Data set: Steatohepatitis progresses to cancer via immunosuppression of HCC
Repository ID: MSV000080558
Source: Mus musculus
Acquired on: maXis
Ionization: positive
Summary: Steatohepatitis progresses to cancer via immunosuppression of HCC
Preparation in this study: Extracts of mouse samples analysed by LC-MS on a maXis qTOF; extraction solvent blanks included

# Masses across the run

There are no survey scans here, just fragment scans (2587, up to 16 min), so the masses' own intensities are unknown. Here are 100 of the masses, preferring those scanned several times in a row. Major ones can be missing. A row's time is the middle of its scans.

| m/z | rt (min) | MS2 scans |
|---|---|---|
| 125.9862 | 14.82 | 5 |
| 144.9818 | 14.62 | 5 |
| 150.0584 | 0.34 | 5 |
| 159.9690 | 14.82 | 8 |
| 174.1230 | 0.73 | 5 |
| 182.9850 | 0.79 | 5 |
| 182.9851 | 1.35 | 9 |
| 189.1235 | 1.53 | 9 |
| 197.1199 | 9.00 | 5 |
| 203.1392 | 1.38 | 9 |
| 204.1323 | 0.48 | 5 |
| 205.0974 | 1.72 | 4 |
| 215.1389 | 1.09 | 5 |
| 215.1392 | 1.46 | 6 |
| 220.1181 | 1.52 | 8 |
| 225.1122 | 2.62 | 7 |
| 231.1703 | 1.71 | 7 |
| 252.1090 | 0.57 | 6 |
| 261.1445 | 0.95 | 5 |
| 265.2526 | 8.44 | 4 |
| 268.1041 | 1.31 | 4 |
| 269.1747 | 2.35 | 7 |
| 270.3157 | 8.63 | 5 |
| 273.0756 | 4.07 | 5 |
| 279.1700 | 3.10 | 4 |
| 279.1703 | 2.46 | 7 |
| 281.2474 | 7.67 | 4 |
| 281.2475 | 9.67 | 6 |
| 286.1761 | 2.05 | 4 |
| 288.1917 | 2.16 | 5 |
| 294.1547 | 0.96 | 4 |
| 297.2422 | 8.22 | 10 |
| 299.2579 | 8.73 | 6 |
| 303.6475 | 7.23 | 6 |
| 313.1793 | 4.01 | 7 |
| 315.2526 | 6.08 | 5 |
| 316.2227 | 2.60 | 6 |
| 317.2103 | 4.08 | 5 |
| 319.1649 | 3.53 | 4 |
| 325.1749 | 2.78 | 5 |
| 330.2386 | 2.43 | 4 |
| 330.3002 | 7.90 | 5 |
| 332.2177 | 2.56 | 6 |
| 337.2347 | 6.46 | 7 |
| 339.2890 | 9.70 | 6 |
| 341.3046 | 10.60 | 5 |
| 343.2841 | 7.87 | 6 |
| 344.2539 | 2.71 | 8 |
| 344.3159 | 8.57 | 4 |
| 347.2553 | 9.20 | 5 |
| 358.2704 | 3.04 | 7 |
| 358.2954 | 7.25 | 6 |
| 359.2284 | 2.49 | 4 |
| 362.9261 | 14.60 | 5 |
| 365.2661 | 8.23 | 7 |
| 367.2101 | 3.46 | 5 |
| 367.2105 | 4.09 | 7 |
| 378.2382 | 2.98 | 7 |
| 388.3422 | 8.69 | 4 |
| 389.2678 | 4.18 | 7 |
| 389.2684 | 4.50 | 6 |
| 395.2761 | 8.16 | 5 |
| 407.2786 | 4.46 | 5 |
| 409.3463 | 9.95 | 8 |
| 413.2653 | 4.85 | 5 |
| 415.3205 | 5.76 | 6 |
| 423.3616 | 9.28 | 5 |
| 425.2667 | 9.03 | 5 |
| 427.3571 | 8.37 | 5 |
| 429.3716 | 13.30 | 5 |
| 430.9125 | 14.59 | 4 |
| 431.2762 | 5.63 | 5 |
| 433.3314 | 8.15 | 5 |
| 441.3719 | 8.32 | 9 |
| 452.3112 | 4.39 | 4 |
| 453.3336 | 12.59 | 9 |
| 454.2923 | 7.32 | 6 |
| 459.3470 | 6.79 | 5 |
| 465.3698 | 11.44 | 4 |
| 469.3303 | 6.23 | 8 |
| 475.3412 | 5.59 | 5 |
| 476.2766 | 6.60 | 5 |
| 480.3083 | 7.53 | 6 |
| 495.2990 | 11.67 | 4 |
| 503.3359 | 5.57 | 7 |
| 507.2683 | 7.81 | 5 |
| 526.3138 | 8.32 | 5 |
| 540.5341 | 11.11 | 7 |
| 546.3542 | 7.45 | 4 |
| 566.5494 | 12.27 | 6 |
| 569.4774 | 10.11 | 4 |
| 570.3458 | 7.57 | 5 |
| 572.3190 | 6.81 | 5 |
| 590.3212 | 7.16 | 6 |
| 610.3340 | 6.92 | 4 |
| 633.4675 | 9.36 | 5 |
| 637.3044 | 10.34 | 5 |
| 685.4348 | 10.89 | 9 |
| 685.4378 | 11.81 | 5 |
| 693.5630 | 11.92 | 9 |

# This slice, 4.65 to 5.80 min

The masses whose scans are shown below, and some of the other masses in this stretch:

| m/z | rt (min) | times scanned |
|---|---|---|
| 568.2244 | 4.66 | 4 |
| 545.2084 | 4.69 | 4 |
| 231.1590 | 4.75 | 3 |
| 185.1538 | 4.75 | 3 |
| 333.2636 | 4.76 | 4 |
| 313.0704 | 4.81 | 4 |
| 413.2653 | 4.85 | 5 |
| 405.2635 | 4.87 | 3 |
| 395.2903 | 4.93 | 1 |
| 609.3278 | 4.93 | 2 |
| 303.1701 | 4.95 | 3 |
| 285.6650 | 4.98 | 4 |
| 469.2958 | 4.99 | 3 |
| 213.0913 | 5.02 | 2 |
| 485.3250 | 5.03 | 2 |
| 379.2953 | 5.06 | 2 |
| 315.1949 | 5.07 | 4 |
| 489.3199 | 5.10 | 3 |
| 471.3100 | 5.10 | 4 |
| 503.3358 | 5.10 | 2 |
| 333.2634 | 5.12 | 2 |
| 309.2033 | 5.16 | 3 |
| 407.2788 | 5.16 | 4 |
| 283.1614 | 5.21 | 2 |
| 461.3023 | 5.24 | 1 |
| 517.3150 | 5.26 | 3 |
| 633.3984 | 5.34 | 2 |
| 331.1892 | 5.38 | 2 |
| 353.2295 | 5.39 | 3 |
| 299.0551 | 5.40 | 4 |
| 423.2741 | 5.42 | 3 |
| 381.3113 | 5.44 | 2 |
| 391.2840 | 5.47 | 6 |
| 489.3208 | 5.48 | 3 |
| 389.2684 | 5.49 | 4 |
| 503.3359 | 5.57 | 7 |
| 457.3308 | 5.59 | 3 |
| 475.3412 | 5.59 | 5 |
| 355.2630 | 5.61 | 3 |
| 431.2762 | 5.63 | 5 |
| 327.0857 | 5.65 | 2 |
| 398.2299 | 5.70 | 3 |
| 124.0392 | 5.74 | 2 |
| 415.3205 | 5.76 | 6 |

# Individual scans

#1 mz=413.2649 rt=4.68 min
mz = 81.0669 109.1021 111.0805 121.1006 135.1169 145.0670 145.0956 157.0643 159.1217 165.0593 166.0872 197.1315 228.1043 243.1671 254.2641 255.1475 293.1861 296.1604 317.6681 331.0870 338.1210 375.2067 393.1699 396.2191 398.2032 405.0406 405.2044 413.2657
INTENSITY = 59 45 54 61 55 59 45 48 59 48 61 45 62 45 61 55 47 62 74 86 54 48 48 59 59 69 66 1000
Ion formula probably C24H38NaO4+. This scan alone may not settle the call.

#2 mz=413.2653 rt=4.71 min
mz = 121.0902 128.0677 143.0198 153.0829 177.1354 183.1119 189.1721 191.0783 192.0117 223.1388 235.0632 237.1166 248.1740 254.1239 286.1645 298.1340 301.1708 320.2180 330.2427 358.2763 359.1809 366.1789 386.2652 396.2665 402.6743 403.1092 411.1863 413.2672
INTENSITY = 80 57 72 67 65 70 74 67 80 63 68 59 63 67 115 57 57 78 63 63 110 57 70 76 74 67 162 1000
Ion formula probably C24H38NaO4+. This scan alone may not settle the call.

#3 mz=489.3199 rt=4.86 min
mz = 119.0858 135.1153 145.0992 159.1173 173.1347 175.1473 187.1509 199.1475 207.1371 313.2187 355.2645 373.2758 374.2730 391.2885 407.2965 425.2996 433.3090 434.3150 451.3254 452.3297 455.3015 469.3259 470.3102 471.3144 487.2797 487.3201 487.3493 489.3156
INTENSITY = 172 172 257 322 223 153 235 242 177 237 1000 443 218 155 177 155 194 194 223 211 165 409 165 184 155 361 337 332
Ion formula probably C29H45O6+. Much of the strong signal is not assigned to this ion.

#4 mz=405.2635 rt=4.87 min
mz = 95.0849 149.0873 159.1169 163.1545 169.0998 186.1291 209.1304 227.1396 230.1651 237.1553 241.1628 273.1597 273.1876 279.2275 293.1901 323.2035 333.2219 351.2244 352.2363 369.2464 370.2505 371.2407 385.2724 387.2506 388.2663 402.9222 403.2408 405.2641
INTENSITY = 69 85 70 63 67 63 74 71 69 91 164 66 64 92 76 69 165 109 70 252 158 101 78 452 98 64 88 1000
C24H37O5+; most likely C24H36O5 as [M+H]+. No structure assigned.

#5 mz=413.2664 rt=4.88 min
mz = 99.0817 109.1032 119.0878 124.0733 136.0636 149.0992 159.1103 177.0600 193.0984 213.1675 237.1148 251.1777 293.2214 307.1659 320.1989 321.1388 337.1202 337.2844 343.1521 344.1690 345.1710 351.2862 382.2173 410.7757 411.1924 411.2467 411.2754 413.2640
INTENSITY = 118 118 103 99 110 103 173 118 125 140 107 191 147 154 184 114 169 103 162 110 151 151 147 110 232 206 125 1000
Ion formula probably C24H38NaO4+. This scan alone may not settle the call.

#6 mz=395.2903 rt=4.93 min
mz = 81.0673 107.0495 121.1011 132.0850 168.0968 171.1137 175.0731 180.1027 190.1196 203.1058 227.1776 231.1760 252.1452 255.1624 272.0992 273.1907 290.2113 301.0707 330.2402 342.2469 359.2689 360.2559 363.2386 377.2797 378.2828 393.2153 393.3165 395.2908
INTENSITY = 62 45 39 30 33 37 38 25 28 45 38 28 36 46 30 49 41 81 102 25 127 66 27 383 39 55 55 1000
Ion formula C22H39N2O4+; adduct and structure open.
Peak assignments:
  395.2908 precursor
  377.2797 C22H37N2O3+ loss of H2O
  359.2689 C22H35N2O2+ loss of 2 H2O
  290.2113 C18H28NO2+
  203.1058 C13H15O2+
  180.1027 C10H14NO2+
  171.1137 C8H15N2O2+
  121.1011 C9H13+
  107.0495 C7H7O+

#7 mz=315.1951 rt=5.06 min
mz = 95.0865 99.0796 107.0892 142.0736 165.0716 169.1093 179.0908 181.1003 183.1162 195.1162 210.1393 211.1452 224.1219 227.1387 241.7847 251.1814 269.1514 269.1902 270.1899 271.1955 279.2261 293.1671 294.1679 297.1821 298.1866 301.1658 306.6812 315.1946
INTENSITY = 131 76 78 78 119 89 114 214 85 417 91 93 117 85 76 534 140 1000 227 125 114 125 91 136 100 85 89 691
Ion formula C20H27O3+; adduct and structure open.
Peak assignments:
  315.1946 precursor
  269.1902 C19H25O+ loss of CH2O2
  195.1162 C15H15+
  183.1162 C14H15+
  181.1003 C14H13+
  99.0796 C6H11O+
  95.0865 C7H11+
Ranked candidates for C20H28O4 [M+H-H2O]+:
  CC(C)(O)c1ccc2c(c1)C(O)CC1C(C)(C(=O)O)CCCC21C (11%)
  1beta,7beta-Dihydroxydehydroabietic acid, CC(C)c1ccc2c(c1)C(O)CC1C(C)(C(=O)O)CCC(O)C21C (4%)
  other (85%)

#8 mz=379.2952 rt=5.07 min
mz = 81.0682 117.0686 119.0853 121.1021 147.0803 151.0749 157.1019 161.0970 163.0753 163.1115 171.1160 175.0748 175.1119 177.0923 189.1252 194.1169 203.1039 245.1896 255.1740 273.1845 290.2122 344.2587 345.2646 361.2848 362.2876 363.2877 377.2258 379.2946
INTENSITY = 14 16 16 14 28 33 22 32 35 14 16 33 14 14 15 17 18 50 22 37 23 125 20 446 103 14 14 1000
Ion formula probably C22H39N2O3+.
Peak assignments:
  379.2946 precursor
  361.2848 C22H37N2O2+ loss of H2O
  344.2587 C22H34NO2+ loss of H2O + NH3
  290.2122 C18H28NO2+ loss of C4H11NO
  245.1896 C17H25O+
  175.0748 C11H11O2+
  163.0753 C10H11O2+
  161.0970 C11H13O+
  157.1019 C12H13+
  151.0749 C9H11O2+
  147.0803 C10H11O+

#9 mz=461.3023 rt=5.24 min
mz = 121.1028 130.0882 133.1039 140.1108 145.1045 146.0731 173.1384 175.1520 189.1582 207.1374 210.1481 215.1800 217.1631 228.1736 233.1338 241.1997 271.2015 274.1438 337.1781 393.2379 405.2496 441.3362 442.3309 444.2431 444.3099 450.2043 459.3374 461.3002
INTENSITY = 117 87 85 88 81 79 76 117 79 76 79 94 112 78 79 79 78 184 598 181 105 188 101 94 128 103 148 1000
Ion formula probably C29H42NaO3+. This ion alone may not settle the call.

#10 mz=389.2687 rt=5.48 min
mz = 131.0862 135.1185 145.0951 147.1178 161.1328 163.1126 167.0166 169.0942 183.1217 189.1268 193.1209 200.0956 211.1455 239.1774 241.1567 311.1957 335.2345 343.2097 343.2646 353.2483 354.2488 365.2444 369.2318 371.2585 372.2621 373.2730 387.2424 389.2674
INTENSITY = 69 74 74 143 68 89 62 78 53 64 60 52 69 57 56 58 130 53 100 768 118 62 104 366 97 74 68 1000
Ion formula C24H37O4+; adduct and structure open. Class: Steroids and steroid derivatives.
Peak assignments:
  389.2674 precursor
  371.2585 C24H35O3+ loss of H2O
  353.2483 C24H33O2+ loss of 2 H2O
  343.2646 C23H35O2+ loss of CH2O2
  189.1268 C13H17O+
  163.1126 C11H15O+
  161.1328 C12H17+
  147.1178 C11H15+
  131.0862 C10H11+
Ranked candidates:
  3,12-Diketocholanic acid, CC(CCC(=O)O)C1CCC2C3CCC4CC(=O)CCC4(C)C3CC(=O)C12C as [M+H]+ (7%)
  CC(CCC(=O)O)C1CCC2C3C(O)C(O)C4CC(O)CCC4(C)C3CC(O)C12C as [M+H-2H2O]+ (5%)
  7-Ketodeoxycholic acid, CC(CCC(=O)O)C1CCC2C3C(=O)CC4CC(O)CCC4(C)C3CC(O)C12C as [M+H-H2O]+ (5%)
  other (83%)

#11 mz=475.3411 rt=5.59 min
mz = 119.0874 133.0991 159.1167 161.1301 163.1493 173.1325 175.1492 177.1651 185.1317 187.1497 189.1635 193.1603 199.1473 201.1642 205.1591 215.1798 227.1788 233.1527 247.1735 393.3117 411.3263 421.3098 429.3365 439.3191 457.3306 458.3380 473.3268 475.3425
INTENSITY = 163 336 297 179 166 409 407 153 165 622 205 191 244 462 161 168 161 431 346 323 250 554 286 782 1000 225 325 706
C29H47O5+; most likely C29H46O5 as [M+H]+. No structure assigned.
Peak assignments:
  475.3425 precursor
  458.3380 C29H46O4+•
  457.3306 C29H45O4+ loss of H2O
  439.3191 C29H43O3+ loss of 2 H2O
  429.3365 C28H45O3+ loss of CH2O2
  421.3098 C29H41O2+ loss of 3 H2O
  411.3263 C28H43O2+ loss of CH2O2 + H2O
  233.1527 C15H21O2+
  227.1788 C17H23+
  215.1798 C16H23+
  205.1591 C14H21O+
  201.1642 C15H21+
  199.1473 C15H19+
  189.1635 C14H21+
  185.1317 C14H17+
  173.1325 C13H17+
  159.1167 C12H15+

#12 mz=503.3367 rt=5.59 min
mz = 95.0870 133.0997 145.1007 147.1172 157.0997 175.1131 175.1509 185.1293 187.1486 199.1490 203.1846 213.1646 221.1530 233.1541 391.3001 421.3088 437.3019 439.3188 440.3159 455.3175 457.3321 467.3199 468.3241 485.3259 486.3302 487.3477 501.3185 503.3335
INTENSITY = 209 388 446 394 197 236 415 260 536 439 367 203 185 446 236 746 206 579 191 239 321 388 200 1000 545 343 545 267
Ion formula C30H47O6+; adduct and structure open. Class: Prenol lipids.
Peak assignments:
  503.3335 precursor
  485.3259 C30H45O5+ loss of H2O
  468.3241 C30H44O4+•
  457.3321 C29H45O4+ loss of CH2O2
  455.3175 C29H43O4+ loss of CH4O2
  439.3188 C29H43O3+ loss of CH2O2 + H2O
  421.3088 C29H41O2+
  391.3001 C28H39O+
  233.1541 C15H21O2+
  221.1530 C14H21O2+
  213.1646 C16H21+
  199.1490 C15H19+
  187.1486 C14H19+
  147.1172 C11H15+
  145.1007 C11H13+

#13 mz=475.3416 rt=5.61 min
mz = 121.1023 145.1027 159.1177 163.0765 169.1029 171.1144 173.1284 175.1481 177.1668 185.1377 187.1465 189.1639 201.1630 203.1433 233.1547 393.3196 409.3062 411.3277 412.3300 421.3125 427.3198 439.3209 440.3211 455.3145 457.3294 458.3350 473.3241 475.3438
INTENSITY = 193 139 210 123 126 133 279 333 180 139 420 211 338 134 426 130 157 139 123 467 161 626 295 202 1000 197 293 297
C29H47O5+; most likely C29H46O5 as [M+H]+. No structure assigned.

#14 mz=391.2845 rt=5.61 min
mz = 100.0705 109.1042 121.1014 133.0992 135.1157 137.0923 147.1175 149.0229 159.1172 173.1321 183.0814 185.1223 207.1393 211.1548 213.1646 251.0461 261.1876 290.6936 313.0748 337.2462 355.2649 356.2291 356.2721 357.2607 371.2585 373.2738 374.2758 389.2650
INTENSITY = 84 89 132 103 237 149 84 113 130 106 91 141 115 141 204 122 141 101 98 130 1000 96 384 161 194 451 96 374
Ion formula C24H39O4+; adduct and structure open. Class: Steroids and steroid derivatives.
Peak assignments:
  373.2738 C24H37O3+ loss of H2O
  356.2721 C24H36O2+•
  355.2649 C24H35O2+ loss of 2 H2O
  213.1646 C16H21+
  183.0814 C13H11O+
  173.1321 C13H17+
  159.1172 C12H15+
  149.0229 C8H5O3+
  147.1175 C11H15+
  121.1014 C9H13+

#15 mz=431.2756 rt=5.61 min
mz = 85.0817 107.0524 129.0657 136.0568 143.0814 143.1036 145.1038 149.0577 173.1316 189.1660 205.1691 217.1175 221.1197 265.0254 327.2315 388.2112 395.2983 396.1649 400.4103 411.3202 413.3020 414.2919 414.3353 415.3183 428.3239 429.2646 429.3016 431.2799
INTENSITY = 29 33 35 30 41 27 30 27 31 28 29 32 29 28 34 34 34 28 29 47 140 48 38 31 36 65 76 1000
Mass differences fit HCl to 395.2983. Small ions: 173.1316 C13H17+, 143.0814 C6H11N2O2+, 129.0657 C5H9N2O2+.

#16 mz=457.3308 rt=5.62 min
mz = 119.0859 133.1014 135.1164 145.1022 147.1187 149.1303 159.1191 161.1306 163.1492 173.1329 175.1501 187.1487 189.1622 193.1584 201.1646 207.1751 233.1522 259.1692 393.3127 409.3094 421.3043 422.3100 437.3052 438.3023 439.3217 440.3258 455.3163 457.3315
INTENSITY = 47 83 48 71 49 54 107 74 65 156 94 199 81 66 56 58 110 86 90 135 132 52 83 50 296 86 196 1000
C29H45O4+; most likely C29H44O4 as [M+H]+. No structure assigned.

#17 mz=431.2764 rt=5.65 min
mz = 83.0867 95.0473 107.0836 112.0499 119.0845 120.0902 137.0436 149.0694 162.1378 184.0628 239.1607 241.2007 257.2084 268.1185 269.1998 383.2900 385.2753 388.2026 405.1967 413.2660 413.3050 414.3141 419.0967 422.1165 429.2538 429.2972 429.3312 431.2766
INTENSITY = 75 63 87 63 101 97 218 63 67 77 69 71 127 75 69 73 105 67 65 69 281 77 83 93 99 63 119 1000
Ion formula probably C24H40NaO5+. This scan alone may not settle the call.

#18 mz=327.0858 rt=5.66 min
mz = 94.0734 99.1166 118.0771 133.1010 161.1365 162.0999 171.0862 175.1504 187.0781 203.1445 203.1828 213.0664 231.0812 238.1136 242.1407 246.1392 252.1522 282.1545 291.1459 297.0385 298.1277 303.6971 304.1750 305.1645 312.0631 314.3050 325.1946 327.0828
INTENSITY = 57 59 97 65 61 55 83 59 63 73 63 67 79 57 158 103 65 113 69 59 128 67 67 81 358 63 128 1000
Small ions: 99.1166 C7H15+.

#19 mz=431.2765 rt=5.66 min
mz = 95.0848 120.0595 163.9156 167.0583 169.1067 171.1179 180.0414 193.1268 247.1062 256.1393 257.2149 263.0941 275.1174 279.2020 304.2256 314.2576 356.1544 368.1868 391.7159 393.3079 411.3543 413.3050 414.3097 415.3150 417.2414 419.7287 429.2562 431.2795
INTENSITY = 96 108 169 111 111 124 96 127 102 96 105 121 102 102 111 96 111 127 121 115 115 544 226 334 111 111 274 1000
Ion formula C24H40NaO5+; adduct and structure open. This scan alone may not settle the call. Much of the strong signal is not assigned to this ion.

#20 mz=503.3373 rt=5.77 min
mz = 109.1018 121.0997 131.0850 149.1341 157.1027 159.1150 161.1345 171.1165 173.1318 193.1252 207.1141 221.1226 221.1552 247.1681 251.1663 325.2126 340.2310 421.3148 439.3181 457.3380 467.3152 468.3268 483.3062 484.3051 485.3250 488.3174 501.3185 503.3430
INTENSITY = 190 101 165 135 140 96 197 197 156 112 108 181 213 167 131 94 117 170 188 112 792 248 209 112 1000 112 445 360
Ion formula C30H47O6+; adduct and structure open.

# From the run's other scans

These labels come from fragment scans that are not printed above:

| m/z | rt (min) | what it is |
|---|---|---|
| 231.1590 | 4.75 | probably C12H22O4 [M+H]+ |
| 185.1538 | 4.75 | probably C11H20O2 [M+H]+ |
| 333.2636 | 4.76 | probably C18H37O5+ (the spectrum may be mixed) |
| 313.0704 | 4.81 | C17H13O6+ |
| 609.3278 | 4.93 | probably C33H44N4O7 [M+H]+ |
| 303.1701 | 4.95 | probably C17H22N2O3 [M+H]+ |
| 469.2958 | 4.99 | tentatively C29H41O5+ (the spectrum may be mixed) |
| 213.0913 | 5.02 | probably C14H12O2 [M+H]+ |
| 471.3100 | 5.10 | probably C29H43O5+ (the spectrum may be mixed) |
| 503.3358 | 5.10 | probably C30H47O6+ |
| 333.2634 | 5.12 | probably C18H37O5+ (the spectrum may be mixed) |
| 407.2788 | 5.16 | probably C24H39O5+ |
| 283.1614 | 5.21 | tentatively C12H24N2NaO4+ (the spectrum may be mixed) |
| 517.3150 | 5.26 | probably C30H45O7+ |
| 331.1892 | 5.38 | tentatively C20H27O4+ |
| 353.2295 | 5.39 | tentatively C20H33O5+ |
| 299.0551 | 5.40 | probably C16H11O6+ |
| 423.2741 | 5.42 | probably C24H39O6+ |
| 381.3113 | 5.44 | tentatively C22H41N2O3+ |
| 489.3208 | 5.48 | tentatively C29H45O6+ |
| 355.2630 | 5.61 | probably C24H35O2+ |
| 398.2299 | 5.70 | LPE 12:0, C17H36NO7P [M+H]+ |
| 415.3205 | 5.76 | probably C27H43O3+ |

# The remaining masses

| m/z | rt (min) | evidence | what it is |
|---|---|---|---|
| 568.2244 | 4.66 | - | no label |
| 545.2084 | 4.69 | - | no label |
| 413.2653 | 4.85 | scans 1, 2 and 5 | tentatively C24H38NaO4+ |
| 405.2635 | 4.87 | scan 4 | probably C24H36O5 [M+H]+ |
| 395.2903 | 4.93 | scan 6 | C22H39N2O4+ |
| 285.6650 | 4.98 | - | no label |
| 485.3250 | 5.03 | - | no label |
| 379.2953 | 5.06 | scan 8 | tentatively C22H39N2O3+ |
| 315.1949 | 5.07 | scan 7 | C20H27O3+ |
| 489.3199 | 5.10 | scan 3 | tentatively C29H45O6+ (the spectrum may be mixed) |
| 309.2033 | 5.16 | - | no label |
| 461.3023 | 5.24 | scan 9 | tentatively C29H42NaO3+ |
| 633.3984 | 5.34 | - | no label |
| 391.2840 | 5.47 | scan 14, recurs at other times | C24H39O4+ (perhaps background, or a peak's tail) |
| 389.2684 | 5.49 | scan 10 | C24H37O4+ |
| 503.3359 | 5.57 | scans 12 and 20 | C30H47O6+ |
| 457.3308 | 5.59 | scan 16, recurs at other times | probably C29H44O4 [M+H]+ (perhaps background, or a peak's tail) |
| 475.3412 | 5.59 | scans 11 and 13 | probably C29H46O5 [M+H]+ |
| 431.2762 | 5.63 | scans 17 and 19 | tentatively C24H40NaO5+ |
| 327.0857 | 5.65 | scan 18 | no label |
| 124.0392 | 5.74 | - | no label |